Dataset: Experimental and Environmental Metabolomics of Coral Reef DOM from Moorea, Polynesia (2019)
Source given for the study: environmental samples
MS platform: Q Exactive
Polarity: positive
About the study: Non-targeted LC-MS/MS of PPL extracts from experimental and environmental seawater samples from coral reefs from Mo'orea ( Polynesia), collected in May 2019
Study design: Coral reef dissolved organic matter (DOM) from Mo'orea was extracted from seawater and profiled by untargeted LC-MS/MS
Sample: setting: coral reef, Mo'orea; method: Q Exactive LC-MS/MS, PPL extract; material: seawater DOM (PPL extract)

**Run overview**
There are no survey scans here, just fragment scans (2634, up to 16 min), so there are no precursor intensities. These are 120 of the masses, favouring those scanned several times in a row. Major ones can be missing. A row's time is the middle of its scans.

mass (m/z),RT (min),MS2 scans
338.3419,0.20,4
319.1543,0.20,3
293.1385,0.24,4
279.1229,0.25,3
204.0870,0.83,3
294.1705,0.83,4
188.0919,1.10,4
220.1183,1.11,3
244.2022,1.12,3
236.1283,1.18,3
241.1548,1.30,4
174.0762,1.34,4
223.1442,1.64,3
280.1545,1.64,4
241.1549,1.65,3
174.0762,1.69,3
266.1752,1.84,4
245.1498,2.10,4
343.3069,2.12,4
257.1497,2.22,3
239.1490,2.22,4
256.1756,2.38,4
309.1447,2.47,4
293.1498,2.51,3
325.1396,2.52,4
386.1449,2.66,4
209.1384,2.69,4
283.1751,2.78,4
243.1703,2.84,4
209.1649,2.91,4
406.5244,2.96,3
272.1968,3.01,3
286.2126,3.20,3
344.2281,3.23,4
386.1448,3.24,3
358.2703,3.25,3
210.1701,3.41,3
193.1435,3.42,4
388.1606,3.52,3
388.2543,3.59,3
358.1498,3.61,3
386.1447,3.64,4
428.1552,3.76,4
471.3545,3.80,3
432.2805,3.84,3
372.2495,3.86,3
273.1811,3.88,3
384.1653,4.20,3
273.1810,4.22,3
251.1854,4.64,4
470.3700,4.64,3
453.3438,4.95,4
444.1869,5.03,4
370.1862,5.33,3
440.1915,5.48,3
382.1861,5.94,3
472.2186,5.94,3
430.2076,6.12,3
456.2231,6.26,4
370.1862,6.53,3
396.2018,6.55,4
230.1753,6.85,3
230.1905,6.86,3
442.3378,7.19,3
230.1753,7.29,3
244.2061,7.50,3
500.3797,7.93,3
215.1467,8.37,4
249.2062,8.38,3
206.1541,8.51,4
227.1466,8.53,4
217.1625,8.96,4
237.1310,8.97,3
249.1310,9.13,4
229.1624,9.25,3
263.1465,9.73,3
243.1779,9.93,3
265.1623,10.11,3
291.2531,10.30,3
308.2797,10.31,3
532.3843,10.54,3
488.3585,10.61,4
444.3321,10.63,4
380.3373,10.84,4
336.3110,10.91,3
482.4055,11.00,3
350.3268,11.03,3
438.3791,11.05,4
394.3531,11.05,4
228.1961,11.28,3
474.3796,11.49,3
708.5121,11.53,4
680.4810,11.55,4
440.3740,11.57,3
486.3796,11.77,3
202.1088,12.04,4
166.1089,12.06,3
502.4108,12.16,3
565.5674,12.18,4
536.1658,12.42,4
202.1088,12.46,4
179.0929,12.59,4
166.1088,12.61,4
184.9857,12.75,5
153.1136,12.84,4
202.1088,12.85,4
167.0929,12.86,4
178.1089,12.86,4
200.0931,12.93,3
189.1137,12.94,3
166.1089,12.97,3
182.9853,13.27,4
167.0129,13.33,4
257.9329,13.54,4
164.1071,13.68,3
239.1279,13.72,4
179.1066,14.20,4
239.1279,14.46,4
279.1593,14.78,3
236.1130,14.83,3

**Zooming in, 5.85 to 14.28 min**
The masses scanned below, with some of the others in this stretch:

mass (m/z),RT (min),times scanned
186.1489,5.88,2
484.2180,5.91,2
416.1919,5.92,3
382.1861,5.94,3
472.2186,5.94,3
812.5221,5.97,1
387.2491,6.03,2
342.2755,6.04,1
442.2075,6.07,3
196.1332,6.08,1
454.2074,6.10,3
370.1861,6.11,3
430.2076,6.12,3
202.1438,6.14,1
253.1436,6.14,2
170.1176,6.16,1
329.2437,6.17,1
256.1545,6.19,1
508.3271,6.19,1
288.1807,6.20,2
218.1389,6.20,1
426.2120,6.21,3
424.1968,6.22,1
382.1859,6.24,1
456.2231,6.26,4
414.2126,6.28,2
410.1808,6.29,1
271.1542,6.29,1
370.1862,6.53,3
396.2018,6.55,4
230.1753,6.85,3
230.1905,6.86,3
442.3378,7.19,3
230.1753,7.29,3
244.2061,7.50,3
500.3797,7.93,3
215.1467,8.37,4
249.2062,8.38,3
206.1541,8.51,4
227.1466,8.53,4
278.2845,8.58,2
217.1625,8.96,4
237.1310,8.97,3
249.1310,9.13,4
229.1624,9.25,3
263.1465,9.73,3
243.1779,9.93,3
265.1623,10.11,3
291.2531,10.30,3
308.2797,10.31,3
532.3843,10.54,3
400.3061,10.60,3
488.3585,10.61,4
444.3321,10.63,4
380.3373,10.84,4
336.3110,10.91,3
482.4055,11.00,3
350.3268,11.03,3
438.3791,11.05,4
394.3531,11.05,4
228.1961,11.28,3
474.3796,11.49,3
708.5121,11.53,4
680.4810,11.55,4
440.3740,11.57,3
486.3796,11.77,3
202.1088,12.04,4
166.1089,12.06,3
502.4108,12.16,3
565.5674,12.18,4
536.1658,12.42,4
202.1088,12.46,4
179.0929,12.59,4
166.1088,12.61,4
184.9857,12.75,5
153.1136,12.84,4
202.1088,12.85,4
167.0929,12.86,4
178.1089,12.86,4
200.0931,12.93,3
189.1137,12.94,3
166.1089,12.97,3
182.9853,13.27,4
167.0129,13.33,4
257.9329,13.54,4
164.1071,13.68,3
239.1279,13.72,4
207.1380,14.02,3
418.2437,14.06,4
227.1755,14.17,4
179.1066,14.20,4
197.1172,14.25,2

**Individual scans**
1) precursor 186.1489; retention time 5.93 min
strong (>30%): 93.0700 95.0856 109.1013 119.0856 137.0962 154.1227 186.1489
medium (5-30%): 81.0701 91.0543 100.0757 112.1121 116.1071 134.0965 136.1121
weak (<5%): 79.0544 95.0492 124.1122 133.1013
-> Composition C10H20NO2+; not identified further.
Peak formulas, by exact mass:
186.1489 = C10H20NO2+ precursor
154.1227 = C9H16NO+ (loss of CH4O)
137.0962 = C9H13O+
136.1121 = C9H14N+
134.0965 = C9H12N+
119.0856 = C9H11+
116.1071 = C6H14NO+ (loss of C4H6O)
112.1121 = C7H14N+ (loss of C3H6O2)
109.1013 = C8H13+ (loss of C2H7NO2)
100.0757 = C5H10NO+ (loss of C5H10O)
95.0856 = C7H11+ (loss of C3H9NO2)
95.0492 = C6H7O+
93.0700 = C7H9+
91.0543 = C7H7+
81.0701 = C6H9+
79.0544 = C6H7+

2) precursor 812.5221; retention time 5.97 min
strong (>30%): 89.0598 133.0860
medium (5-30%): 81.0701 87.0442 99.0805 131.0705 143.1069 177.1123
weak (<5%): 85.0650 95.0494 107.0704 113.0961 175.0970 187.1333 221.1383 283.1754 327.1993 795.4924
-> C36H78NO18+; most likely C36H74O18 as [M+NH4]+. No structure assigned. Class: Organooxygen compounds.
Peak formulas, by exact mass:
187.1333 = C10H19O3+
177.1123 = C8H17O4+
143.1069 = C8H15O2+
133.0860 = C6H13O3+
131.0705 = C6H11O3+
99.0805 = C6H11O+
89.0598 = C4H9O2+
87.0442 = C4H7O2+
81.0701 = C6H9+

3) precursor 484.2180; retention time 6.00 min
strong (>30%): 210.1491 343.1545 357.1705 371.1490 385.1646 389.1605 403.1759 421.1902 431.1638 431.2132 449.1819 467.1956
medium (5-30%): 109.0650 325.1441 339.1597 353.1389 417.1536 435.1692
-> Composition C23H34NO10+; not identified further.
Peak formulas, by exact mass:
449.1819 = C23H29O9+ (loss of H2O + NH3)
417.1536 = C22H25O8+
403.1759 = C22H27O7+
389.1605 = C21H25O7+
385.1646 = C22H25O6+
371.1490 = C21H23O6+
357.1705 = C21H25O5+
353.1389 = C21H21O5+
343.1545 = C20H23O5+
339.1597 = C21H23O4+
325.1441 = C20H21O4+
210.1491 = C12H20NO2+
109.0650 = C7H9O+

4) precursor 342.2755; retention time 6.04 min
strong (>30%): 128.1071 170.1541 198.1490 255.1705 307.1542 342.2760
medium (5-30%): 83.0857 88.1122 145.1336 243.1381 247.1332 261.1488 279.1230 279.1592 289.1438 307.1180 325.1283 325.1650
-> C18H36N3O3+; most likely C18H35N3O3 as [M+H]+. No structure assigned. Class: Carboxylic acids and derivatives.
Peak formulas, by exact mass:
342.2760 = C18H36N3O3+ precursor
255.1705 = C13H23N2O3+ (loss of C5H13N)
198.1490 = C11H20NO2+
170.1541 = C10H20NO+
145.1336 = C7H17N2O+
128.1071 = C7H14NO+
88.1122 = C5H14N+
83.0857 = C6H11+

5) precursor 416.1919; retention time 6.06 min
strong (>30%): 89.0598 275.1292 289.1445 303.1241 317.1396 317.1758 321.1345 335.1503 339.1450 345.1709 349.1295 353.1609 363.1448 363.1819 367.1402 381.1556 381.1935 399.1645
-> C19H30NO9+; most likely C19H26O9 as [M+NH4]+. No structure assigned.
Peak formulas, by exact mass:
399.1645 = C19H27O9+ (loss of NH3)
381.1556 = C19H25O8+ (loss of H2O + NH3)
367.1402 = C18H23O8+
363.1448 = C19H23O7+ (loss of 2 H2O + NH3)
353.1609 = C18H25O7+ (loss of CH5NO2)
349.1295 = C18H21O7+
339.1450 = C17H23O7+ (loss of C2H7NO2)
335.1503 = C18H23O6+
321.1345 = C17H21O6+
317.1396 = C18H21O5+
289.1445 = C17H21O4+
89.0598 = C4H9O2+

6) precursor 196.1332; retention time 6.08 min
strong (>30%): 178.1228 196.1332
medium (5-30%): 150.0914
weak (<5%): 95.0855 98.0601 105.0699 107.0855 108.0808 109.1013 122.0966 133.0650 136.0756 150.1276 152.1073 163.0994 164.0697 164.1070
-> Composition C11H18NO2+; not identified further.
Peak formulas, by exact mass:
196.1332 = C11H18NO2+ precursor
178.1228 = C11H16NO+ (loss of H2O)
150.0914 = C9H12NO+ (loss of C2H6O)

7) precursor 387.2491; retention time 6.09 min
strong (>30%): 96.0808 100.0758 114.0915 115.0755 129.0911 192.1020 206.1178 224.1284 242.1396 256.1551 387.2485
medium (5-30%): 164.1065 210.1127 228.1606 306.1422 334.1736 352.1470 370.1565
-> C19H35N2O6+; most likely C19H34N2O6 as [M+H]+. No structure assigned.
Peak formulas, by exact mass:
387.2485 = C19H35N2O6+ precursor
256.1551 = C13H22NO4+
242.1396 = C12H20NO4+
228.1606 = C12H22NO3+
224.1284 = C12H18NO3+
210.1127 = C11H16NO3+
206.1178 = C12H16NO2+
192.1020 = C11H14NO2+
164.1065 = C10H14NO+
129.0911 = C7H13O2+
115.0755 = C6H11O2+
114.0915 = C6H12NO+
100.0758 = C5H10NO+
96.0808 = C6H10N+

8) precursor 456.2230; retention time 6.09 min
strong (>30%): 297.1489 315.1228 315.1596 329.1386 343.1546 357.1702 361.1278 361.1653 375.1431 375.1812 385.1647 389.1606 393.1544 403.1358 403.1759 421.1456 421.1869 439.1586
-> C22H34NO9+; most likely C22H30O9 as [M+NH4]+. No structure assigned.
Peak formulas, by exact mass:
421.1869 = C22H29O8+ (loss of H2O + NH3)
403.1759 = C22H27O7+ (loss of 2 H2O + NH3)
393.1544 = C20H25O8+
389.1606 = C21H25O7+
385.1647 = C22H25O6+
375.1812 = C21H27O6+
375.1431 = C20H23O7+
361.1653 = C20H25O6+
361.1278 = C19H21O7+
357.1702 = C21H25O5+
343.1546 = C20H23O5+
329.1386 = C19H21O5+
315.1596 = C19H23O4+
297.1489 = C19H21O3+

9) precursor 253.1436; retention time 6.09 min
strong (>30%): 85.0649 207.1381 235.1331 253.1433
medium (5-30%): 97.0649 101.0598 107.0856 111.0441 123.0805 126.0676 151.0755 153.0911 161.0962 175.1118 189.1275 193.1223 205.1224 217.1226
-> C14H21O4+; most likely C14H20O4 as [M+H]+. No structure assigned.
Peak formulas, by exact mass:
253.1433 = C14H21O4+ precursor
235.1331 = C14H19O3+ (loss of H2O)
217.1226 = C14H17O2+ (loss of 2 H2O)
207.1381 = C13H19O2+ (loss of CH2O2)
205.1224 = C13H17O2+ (loss of CH4O2)
193.1223 = C12H17O2+ (loss of C2H4O2)
189.1275 = C13H17O+ (loss of CH2O2 + H2O)
175.1118 = C12H15O+ (loss of C2H6O3)
161.0962 = C11H13O+ (loss of C3H8O3)
153.0911 = C9H13O2+
151.0755 = C9H11O2+
123.0805 = C8H11O+
111.0441 = C6H7O2+
107.0856 = C8H11+
101.0598 = C5H9O2+
97.0649 = C6H9O+
85.0649 = C5H9O+

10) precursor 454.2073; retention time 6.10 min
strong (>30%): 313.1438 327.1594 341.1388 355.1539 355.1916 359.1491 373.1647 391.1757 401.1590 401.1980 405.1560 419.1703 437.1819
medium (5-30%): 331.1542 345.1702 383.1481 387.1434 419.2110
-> C22H32NO9+; most likely C22H28O9 as [M+NH4]+. No structure assigned. Class: Prenol lipids.
Peak formulas, by exact mass:
437.1819 = C22H29O9+ (loss of NH3)
419.1703 = C22H27O8+ (loss of H2O + NH3)
405.1560 = C21H25O8+
401.1590 = C22H25O7+ (loss of 2 H2O + NH3)
391.1757 = C21H27O7+ (loss of CH5NO2)
387.1434 = C21H23O7+
383.1481 = C22H23O6+
373.1647 = C21H25O6+
359.1491 = C20H23O6+
355.1539 = C21H23O5+
345.1702 = C20H25O5+
341.1388 = C20H21O5+
331.1542 = C19H23O5+
327.1594 = C20H23O4+
313.1438 = C19H21O4+

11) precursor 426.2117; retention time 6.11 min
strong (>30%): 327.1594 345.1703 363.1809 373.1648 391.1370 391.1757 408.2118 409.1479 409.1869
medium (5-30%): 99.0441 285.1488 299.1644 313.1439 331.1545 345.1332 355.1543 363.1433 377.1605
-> C21H32NO8+; most likely C21H28O8 as [M+NH4]+. No structure assigned.
Peak formulas, by exact mass:
409.1869 = C21H29O8+ (loss of NH3)
391.1757 = C21H27O7+ (loss of H2O + NH3)
377.1605 = C20H25O7+
373.1648 = C21H25O6+ (loss of 2 H2O + NH3)
363.1809 = C20H27O6+ (loss of CH5NO2)
363.1433 = C19H23O7+
355.1543 = C21H23O5+
345.1703 = C20H25O5+
345.1332 = C19H21O6+
331.1545 = C19H23O5+
327.1594 = C20H23O4+
313.1439 = C19H21O4+
299.1644 = C19H23O3+
285.1488 = C18H21O3+
99.0441 = C5H7O2+

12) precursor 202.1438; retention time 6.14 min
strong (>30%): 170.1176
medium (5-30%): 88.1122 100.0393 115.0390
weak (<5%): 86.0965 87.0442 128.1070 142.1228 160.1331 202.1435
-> C10H20NO3+; most likely C10H19NO3 as [M+H]+. No structure assigned. Class: Fatty Acyls.
Peak formulas, by exact mass:
202.1435 = C10H20NO3+ precursor
170.1176 = C9H16NO2+ (loss of CH4O)
115.0390 = C5H7O3+ (loss of C5H13N)
100.0393 = C4H6NO2+
88.1122 = C5H14N+
86.0965 = C5H12N+
Possible structures for C10H19NO3 [M+H]+ (probability):
methyl 4-(3-methylbutylamino)-4-oxobutanoate, COC(=O)CCC(=O)NCCC(C)C: 0.14
methyl 4-oxo-4-(pentylamino)butanoate, CCCCCNC(=O)CCC(=O)OC: 0.12
other: 0.74

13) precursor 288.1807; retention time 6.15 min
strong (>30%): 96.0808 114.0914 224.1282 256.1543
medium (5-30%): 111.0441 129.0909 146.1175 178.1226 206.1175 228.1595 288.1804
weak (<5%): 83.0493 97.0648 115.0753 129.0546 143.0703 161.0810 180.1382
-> C14H26NO5+; most likely C14H25NO5 as [M+H]+. No structure assigned. Class: Fatty Acyls.
Peak formulas, by exact mass:
288.1804 = C14H26NO5+ precursor
256.1543 = C13H22NO4+ (loss of CH4O)
228.1595 = C12H22NO3+ (loss of C2H4O2)
224.1282 = C12H18NO3+
206.1175 = C12H16NO2+
180.1382 = C11H18NO+
178.1226 = C11H16NO+
146.1175 = C7H16NO2+
129.0909 = C7H13O2+
115.0753 = C6H11O2+
114.0914 = C6H12NO+
111.0441 = C6H7O2+
96.0808 = C6H10N+
Possible structures for C14H25NO5 [M+H]+ (probability):
COC(=O)CCCCCNC(=O)CCCCCC(=O)O (in silico): 0.10
COC(=O)CCCCCNC(=O)CCCCC(=O)OC (in silico): 0.05
other: 0.85

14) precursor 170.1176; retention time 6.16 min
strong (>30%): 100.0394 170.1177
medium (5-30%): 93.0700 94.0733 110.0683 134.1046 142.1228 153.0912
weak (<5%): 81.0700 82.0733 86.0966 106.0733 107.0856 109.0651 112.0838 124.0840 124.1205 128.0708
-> Composition C9H16NO2+; not identified further. May be an in-source fragment.
Peak formulas, by exact mass:
170.1177 = C9H16NO2+ precursor
153.0912 = C9H13O2+ (loss of NH3)
142.1228 = C8H16NO+ (loss of CO)
107.0856 = C8H11+ (loss of CH5NO2)
100.0394 = C4H6NO2+ (loss of C5H10)
93.0700 = C7H9+ (loss of C2H7NO2)

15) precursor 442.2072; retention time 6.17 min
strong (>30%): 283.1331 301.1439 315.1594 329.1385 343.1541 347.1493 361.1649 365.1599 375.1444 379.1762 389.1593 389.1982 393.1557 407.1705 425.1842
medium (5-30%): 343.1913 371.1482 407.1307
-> C21H32NO9+; most likely C21H28O9 as [M+NH4]+. No structure assigned.
Peak formulas, by exact mass:
407.1705 = C21H27O8+ (loss of H2O + NH3)
393.1557 = C20H25O8+
389.1593 = C21H25O7+ (loss of 2 H2O + NH3)
379.1762 = C20H27O7+ (loss of CH5NO2)
375.1444 = C20H23O7+
371.1482 = C21H23O6+
365.1599 = C19H25O7+ (loss of C2H7NO2)
361.1649 = C20H25O6+
347.1493 = C19H23O6+
343.1541 = C20H23O5+
329.1385 = C19H21O5+
315.1594 = C19H23O4+
301.1439 = C18H21O4+
283.1331 = C18H19O3+

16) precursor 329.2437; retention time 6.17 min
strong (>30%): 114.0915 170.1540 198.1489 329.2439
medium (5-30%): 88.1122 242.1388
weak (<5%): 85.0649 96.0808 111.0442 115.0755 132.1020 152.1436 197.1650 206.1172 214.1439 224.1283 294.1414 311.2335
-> C17H33N2O4+; most likely C17H32N2O4 as [M+H]+. No structure assigned. Class: Fatty Acyls.
Peak formulas, by exact mass:
329.2439 = C17H33N2O4+ precursor
242.1388 = C12H20NO4+ (loss of C5H13N)
214.1439 = C11H20NO3+
198.1489 = C11H20NO2+
197.1650 = C11H21N2O+
170.1540 = C10H20NO+
114.0915 = C6H12NO+
88.1122 = C5H14N+
Possible structures for C17H32N2O4 [M+H]+ (probability):
CCCCCNC(=O)CCCCC(=O)NCCCCCC(=O)O (in silico): 0.21
other: 0.79

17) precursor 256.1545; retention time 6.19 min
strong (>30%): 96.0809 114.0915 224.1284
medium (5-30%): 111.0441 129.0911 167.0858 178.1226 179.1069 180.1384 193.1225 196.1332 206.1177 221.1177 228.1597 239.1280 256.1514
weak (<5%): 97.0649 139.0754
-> Composition C13H22NO4+; not identified further.
Peak formulas, by exact mass:
239.1280 = C13H19O4+ (loss of NH3)
228.1597 = C12H22NO3+ (loss of CO)
224.1284 = C12H18NO3+ (loss of CH4O)
221.1177 = C13H17O3+ (loss of H2O + NH3)
206.1177 = C12H16NO2+
196.1332 = C11H18NO2+ (loss of C2H4O2)
193.1225 = C12H17O2+ (loss of CH5NO2)
180.1384 = C11H18NO+ (loss of C2H4O3)
179.1069 = C11H15O2+ (loss of C2H7NO2)
178.1226 = C11H16NO+ (loss of C2H6O3)
167.0858 = C13H11+
129.0911 = C7H13O2+
114.0915 = C6H12NO+
111.0441 = C6H7O2+
97.0649 = C6H9O+
96.0809 = C6H10N+

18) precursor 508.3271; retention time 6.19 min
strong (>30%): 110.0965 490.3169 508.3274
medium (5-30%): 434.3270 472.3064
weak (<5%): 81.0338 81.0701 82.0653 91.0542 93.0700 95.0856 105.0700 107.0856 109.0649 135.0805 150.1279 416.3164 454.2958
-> Composition C28H46NO7+; not identified further.
Peak formulas, by exact mass:
508.3274 = C28H46NO7+ precursor
490.3169 = C28H44NO6+ (loss of H2O)
472.3064 = C28H42NO5+ (loss of 2 H2O)
434.3270 = C26H44NO4+ (loss of C2H2O3)
416.3164 = C26H42NO3+ (loss of C2H4O4)
110.0965 = C7H12N+
93.0700 = C7H9+
81.0701 = C6H9+

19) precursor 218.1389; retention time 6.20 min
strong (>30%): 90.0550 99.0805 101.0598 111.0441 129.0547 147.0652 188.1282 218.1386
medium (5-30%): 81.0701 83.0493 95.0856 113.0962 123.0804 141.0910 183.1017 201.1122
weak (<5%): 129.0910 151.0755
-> Composition C10H20NO4+; not identified further.
Peak formulas, by exact mass:
218.1386 = C10H20NO4+ precursor
201.1122 = C10H17O4+ (loss of NH3)
188.1282 = C9H18NO3+ (loss of CH2O)
183.1017 = C10H15O3+ (loss of H2O + NH3)
151.0755 = C9H11O2+
147.0652 = C6H11O4+ (loss of C4H9N)
141.0910 = C8H13O2+ (loss of C2H7NO2)
129.0910 = C7H13O2+ (loss of C3H7NO2)
129.0547 = C6H9O3+ (loss of C4H11NO)
123.0804 = C8H11O+
113.0962 = C7H13O+
111.0441 = C6H7O2+
101.0598 = C5H9O2+
99.0805 = C6H11O+
95.0856 = C7H11+
90.0550 = C3H8NO2+
83.0493 = C5H7O+
81.0701 = C6H9+

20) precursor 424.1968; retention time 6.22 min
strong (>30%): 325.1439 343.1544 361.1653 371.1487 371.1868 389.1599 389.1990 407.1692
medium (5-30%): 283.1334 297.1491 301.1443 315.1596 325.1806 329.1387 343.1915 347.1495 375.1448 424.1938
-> C21H30NO8+; most likely C21H26O8 as [M+NH4]+. No structure assigned.
Peak formulas, by exact mass:
424.1938 = C21H30NO8+ precursor
407.1692 = C21H27O8+ (loss of NH3)
389.1599 = C21H25O7+ (loss of H2O + NH3)
375.1448 = C20H23O7+
371.1487 = C21H23O6+ (loss of 2 H2O + NH3)
361.1653 = C20H25O6+ (loss of CH5NO2)
347.1495 = C19H23O6+ (loss of C2H7NO2)
343.1544 = C20H23O5+
329.1387 = C19H21O5+
325.1439 = C20H21O4+
315.1596 = C19H23O4+
301.1443 = C18H21O4+
297.1491 = C19H21O3+
283.1334 = C18H19O3+

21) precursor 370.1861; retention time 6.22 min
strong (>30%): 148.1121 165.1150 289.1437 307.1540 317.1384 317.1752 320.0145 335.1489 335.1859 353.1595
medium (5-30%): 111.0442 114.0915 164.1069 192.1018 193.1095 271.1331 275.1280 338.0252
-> Composition C18H28NO7+; not identified further.
Peak formulas, by exact mass:
353.1595 = C18H25O7+ (loss of NH3)
335.1489 = C18H23O6+ (loss of H2O + NH3)
317.1384 = C18H21O5+ (loss of 2 H2O + NH3)
307.1540 = C17H23O5+ (loss of CH5NO2)
289.1437 = C17H21O4+
275.1280 = C16H19O4+
271.1331 = C17H19O3+
193.1095 = C11H15NO2+•
192.1018 = C11H14NO2+
165.1150 = C10H15NO+•
164.1069 = C10H14NO+
111.0442 = C6H7O2+

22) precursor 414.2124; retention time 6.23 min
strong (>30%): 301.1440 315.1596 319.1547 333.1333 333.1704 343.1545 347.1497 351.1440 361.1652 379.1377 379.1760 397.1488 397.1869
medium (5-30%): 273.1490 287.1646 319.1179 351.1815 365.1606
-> C20H32NO8+; most likely C20H28O8 as [M+NH4]+. No structure assigned.
Peak formulas, by exact mass:
397.1869 = C20H29O8+ (loss of NH3)
379.1760 = C20H27O7+ (loss of H2O + NH3)
365.1606 = C19H25O7+
361.1652 = C20H25O6+ (loss of 2 H2O + NH3)
351.1815 = C19H27O6+ (loss of CH5NO2)
351.1440 = C18H23O7+
347.1497 = C19H23O6+
343.1545 = C20H23O5+
333.1704 = C19H25O5+
333.1333 = C18H21O6+
319.1547 = C18H23O5+
319.1179 = C17H19O6+
315.1596 = C19H23O4+
301.1440 = C18H21O4+
287.1646 = C18H23O3+
273.1490 = C17H21O3+

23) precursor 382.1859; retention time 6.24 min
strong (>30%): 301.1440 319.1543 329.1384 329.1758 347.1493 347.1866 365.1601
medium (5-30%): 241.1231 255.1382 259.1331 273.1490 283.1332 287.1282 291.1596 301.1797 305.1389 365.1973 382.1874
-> Composition C19H28NO7+; not identified further.
Peak formulas, by exact mass:
382.1874 = C19H28NO7+ precursor
365.1601 = C19H25O7+ (loss of NH3)
347.1493 = C19H23O6+ (loss of H2O + NH3)
329.1384 = C19H21O5+ (loss of 2 H2O + NH3)
319.1543 = C18H23O5+ (loss of CH5NO2)
305.1389 = C17H21O5+ (loss of C2H7NO2)
301.1440 = C18H21O4+
291.1596 = C17H23O4+ (loss of C2H5NO3)
287.1282 = C17H19O4+
283.1332 = C18H19O3+
273.1490 = C17H21O3+
259.1331 = C16H19O3+
255.1382 = C17H19O2+
241.1231 = C16H17O2+

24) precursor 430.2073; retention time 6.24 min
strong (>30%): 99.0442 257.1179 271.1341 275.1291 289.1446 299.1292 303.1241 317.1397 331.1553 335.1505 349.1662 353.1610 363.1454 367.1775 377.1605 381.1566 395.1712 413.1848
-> C20H32NO9+; most likely C20H28O9 as [M+NH4]+. No structure assigned.
Peak formulas, by exact mass:
395.1712 = C20H27O8+ (loss of H2O + NH3)
377.1605 = C20H25O7+ (loss of 2 H2O + NH3)
363.1454 = C19H23O7+
353.1610 = C18H25O7+ (loss of C2H7NO2)
331.1553 = C19H23O5+
317.1397 = C18H21O5+
289.1446 = C17H21O4+
99.0442 = C5H7O2+

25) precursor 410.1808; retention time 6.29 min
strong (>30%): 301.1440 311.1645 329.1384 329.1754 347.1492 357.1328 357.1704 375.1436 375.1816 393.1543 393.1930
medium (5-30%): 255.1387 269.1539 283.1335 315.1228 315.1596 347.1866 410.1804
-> C20H28NO8+; most likely C20H24O8 as [M+NH4]+. No structure assigned.
Peak formulas, by exact mass:
410.1804 = C20H28NO8+ precursor
393.1543 = C20H25O8+ (loss of NH3)
375.1436 = C20H23O7+ (loss of H2O + NH3)
357.1328 = C20H21O6+ (loss of 2 H2O + NH3)
347.1492 = C19H23O6+ (loss of CH5NO2)
329.1384 = C19H21O5+
315.1596 = C19H23O4+ (loss of CH5NO4)
315.1228 = C18H19O5+
301.1440 = C18H21O4+
283.1335 = C18H19O3+
269.1539 = C18H21O2+
255.1387 = C17H19O2+

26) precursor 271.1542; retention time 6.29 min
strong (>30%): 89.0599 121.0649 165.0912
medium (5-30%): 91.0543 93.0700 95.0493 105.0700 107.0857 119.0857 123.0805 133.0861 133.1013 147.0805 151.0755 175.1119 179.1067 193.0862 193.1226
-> Composition C14H23O5+; not identified further. Class: Phenol ethers.
Peak formulas, by exact mass:
193.1226 = C12H17O2+ (loss of C2H6O3)
193.0862 = C11H13O3+
179.1067 = C11H15O2+ (loss of C3H8O3)
175.1119 = C12H15O+
165.0912 = C10H13O2+
151.0755 = C9H11O2+
147.0805 = C10H11O+
133.1013 = C10H13+
133.0861 = C6H13O3+
123.0805 = C8H11O+
121.0649 = C8H9O+
119.0857 = C9H11+
107.0857 = C8H11+
105.0700 = C8H9+
95.0493 = C6H7O+
93.0700 = C7H9+
91.0543 = C7H7+
89.0599 = C4H9O2+

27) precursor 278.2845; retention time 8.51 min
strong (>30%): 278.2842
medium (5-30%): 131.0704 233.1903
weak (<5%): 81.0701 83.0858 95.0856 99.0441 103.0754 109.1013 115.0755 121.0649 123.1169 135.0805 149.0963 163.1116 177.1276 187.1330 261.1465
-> Composition C19H36N+; not identified further. This scan alone may not settle the call.

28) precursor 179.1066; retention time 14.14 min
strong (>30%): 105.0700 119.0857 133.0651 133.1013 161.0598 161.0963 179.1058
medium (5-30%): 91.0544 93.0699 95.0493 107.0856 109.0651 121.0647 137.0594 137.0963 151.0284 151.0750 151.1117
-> Composition C11H15O2+; not identified further.
Peak formulas, by exact mass:
179.1058 = C11H15O2+ precursor
161.0963 = C11H13O+ (loss of H2O)
151.1117 = C10H15O+ (loss of CO)
151.0750 = C9H11O2+ (loss of C2H4)
137.0963 = C9H13O+ (loss of C2H2O)
137.0594 = C8H9O2+ (loss of C3H6)
133.1013 = C10H13+ (loss of CH2O2)
133.0651 = C9H9O+ (loss of C2H6O)
121.0647 = C8H9O+ (loss of C3H6O)
119.0857 = C9H11+ (loss of C2H4O2)
109.0651 = C7H9O+ (loss of C4H6O)
107.0856 = C8H11+ (loss of C3H4O2)
105.0700 = C8H9+ (loss of C3H6O2)
95.0493 = C6H7O+ (loss of C5H8O)
93.0699 = C7H9+ (loss of C4H6O2)
91.0544 = C7H7+ (loss of C4H8O2)

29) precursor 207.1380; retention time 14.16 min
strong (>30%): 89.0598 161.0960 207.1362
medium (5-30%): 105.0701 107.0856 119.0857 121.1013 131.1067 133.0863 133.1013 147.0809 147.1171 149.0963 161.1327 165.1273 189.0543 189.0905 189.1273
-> Composition C13H19O2+; not identified further.
Peak formulas, by exact mass:
207.1362 = C13H19O2+ precursor
189.1273 = C13H17O+ (loss of H2O)
165.1273 = C11H17O+ (loss of C2H2O)
161.1327 = C12H17+ (loss of CH2O2)
161.0960 = C11H13O+ (loss of C2H6O)
149.0963 = C10H13O+ (loss of C3H6O)
147.1171 = C11H15+ (loss of C2H4O2)
147.0809 = C10H11O+ (loss of C3H8O)
133.1013 = C10H13+ (loss of C3H6O2)
131.1067 = C7H15O2+ (loss of C6H4)
121.1013 = C9H13+ (loss of C4H6O2)
119.0857 = C9H11+ (loss of C4H8O2)
107.0856 = C8H11+
105.0701 = C8H9+

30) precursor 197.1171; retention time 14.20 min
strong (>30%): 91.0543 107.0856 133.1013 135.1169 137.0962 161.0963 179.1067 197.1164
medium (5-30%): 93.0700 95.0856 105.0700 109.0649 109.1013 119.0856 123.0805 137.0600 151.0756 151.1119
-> [M+H]+ of C11H16O3. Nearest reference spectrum Loliolide, CC1(C)CC(O)CC2(C)OC(=O)C=C12; the fit is partial, so an isomer is as likely. Class: Benzofurans.
Peak formulas, by exact mass:
197.1164 = C11H17O3+ precursor
179.1067 = C11H15O2+ (loss of H2O)
161.0963 = C11H13O+ (loss of 2 H2O)
151.1119 = C10H15O+ (loss of CH2O2)
151.0756 = C9H11O2+ (loss of C2H6O)
137.0962 = C9H13O+ (loss of C2H4O2)
137.0600 = C8H9O2+ (loss of C3H8O)
135.1169 = C10H15+ (loss of CH2O3)
133.1013 = C10H13+ (loss of CH2O2 + H2O)
123.0805 = C8H11O+ (loss of C3H6O2)
119.0856 = C9H11+ (loss of C2H6O3)
109.1013 = C8H13+ (loss of C3H4O3)
109.0649 = C7H9O+ (loss of C4H8O2)
107.0856 = C8H11+ (loss of C3H6O3)
105.0700 = C8H9+ (loss of C3H8O3)
95.0856 = C7H11+
93.0700 = C7H9+
91.0543 = C7H7+

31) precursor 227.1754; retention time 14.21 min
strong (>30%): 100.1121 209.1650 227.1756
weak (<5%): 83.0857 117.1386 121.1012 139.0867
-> Composition C12H23N2O2+; not identified further.
Peak formulas, by exact mass:
227.1756 = C12H23N2O2+ precursor
209.1650 = C12H21N2O+ (loss of H2O)
100.1121 = C6H14N+
83.0857 = C6H11+

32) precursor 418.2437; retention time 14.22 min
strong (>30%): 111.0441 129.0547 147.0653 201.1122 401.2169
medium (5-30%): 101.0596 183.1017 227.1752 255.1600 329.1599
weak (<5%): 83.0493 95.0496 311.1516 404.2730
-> Formula C20H32O8, ion [M+NH4]+. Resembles (AA-BD)2 cylic (O=C1CCCCC(=O)OCCCCOC(=O)CCCCC(=O)OCCCCO1) but not peak for peak; possibly an isomer.
Peak formulas, by exact mass:
401.2169 = C20H33O8+ (loss of NH3)
255.1600 = C14H23O4+
201.1122 = C10H17O4+
183.1017 = C10H15O3+
147.0653 = C6H11O4+
129.0547 = C6H9O3+
111.0441 = C6H7O2+
101.0596 = C5H9O2+
83.0493 = C5H7O+

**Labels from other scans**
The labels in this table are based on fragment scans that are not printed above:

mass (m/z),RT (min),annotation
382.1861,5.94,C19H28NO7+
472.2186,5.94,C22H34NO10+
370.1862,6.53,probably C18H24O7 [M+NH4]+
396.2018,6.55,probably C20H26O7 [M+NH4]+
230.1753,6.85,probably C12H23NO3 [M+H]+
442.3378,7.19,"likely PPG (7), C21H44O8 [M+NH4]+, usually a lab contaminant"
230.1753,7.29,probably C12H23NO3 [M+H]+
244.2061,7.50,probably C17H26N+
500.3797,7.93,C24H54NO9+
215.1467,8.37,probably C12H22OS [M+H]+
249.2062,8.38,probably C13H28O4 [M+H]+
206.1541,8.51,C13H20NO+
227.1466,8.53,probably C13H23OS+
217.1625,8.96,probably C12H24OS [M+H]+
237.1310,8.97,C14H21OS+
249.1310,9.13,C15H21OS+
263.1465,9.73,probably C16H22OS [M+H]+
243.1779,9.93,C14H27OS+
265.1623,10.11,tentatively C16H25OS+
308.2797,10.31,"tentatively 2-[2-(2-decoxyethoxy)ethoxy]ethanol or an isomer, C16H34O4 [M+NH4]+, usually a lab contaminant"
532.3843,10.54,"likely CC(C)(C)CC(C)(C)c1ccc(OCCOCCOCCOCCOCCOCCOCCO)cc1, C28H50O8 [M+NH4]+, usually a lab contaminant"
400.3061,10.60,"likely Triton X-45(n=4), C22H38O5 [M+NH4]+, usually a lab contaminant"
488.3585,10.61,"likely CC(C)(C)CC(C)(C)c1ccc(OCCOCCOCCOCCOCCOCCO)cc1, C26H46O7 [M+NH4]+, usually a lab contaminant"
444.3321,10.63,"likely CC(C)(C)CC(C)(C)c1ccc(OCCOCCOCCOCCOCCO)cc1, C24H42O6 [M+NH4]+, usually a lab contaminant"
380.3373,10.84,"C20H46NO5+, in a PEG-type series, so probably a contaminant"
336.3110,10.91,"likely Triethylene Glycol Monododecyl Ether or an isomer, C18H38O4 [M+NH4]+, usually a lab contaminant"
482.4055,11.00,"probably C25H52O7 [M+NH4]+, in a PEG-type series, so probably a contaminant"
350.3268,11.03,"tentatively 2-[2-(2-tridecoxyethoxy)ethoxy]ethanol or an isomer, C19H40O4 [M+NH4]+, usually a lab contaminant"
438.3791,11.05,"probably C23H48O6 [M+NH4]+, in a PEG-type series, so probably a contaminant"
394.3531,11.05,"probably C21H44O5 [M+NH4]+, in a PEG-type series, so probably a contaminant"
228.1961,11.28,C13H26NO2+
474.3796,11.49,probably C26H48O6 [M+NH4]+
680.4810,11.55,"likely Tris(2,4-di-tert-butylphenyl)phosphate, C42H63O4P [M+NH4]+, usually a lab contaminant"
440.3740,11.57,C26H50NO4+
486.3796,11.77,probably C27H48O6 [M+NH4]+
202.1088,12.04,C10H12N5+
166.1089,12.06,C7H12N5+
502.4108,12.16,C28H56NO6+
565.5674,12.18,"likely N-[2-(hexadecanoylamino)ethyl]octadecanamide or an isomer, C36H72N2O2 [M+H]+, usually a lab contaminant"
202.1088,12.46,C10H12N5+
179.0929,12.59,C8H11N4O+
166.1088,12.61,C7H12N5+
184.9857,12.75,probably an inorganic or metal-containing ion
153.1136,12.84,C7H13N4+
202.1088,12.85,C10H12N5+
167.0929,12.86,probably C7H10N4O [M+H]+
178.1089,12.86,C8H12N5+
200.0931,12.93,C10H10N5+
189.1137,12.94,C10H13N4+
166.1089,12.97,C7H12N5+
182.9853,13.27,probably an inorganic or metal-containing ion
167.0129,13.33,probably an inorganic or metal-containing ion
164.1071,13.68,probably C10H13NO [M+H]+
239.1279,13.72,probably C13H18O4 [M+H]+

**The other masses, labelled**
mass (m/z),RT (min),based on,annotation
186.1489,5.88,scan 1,C10H20NO2+
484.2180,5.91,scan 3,C23H34NO10+
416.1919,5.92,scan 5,probably C19H26O9 [M+NH4]+
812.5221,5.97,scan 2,"probably C36H74O18 [M+NH4]+, in a PEG-type series, so probably a contaminant"
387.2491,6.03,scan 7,probably C19H34N2O6 [M+H]+
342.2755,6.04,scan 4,probably C18H35N3O3 [M+H]+
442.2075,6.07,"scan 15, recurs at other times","probably C21H28O9 [M+NH4]+ (perhaps background, or a peak's tail)"
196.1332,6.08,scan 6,C11H18NO2+
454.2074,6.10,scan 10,probably C22H28O9 [M+NH4]+
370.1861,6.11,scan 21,C18H28NO7+
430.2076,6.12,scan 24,probably C20H28O9 [M+NH4]+
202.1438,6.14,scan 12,probably C10H19NO3 [M+H]+
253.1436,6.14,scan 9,probably C14H20O4 [M+H]+
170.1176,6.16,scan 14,C9H16NO2+
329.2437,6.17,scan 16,probably C17H32N2O4 [M+H]+
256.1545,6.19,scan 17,C13H22NO4+
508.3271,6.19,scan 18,C28H46NO7+
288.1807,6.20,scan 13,"probably C14H25NO5 [M+H]+, in a PEG-type series, so probably a contaminant"
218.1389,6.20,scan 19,C10H20NO4+
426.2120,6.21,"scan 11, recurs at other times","probably C21H28O8 [M+NH4]+ (perhaps background, or a peak's tail)"
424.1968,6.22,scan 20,probably C21H26O8 [M+NH4]+
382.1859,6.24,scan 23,C19H28NO7+
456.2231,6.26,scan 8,probably C22H30O9 [M+NH4]+
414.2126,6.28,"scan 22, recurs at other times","probably C20H28O8 [M+NH4]+ (perhaps background, or a peak's tail)"
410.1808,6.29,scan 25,probably C20H24O8 [M+NH4]+
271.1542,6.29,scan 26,C14H23O5+
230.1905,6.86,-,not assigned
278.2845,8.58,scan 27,probably C19H36N+
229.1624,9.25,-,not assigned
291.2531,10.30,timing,"probably [M+H]+ of the molecule that gives 308.2797 (tentatively 2-[2-(2-decoxyethoxy)ethoxy]ethanol or an isomer), usually a lab contaminant"
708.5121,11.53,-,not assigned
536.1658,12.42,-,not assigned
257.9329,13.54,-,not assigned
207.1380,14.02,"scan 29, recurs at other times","C13H19O2+ (perhaps background, or a peak's tail)"
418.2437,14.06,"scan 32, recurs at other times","tentatively (AA-BD)2 cylic or an isomer, C20H32O8 [M+NH4]+, usually a lab contaminant (perhaps background, or a peak's tail)"
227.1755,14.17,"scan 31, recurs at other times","C12H23N2O2+ (perhaps background, or a peak's tail)"
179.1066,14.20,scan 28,C11H15O2+
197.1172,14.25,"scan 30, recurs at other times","tentatively Loliolide or an isomer, C11H16O3 [M+H]+ (perhaps background, or a peak's tail)"

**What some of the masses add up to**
- At 10.31 min, 2 masses probably come from one molecule, tentatively 2-[2-(2-decoxyethoxy)ethoxy]ethanol or an isomer (C16H34O4), usually a lab contaminant: 308.2797 [M+NH4]+ and 291.2531 [M+H]+.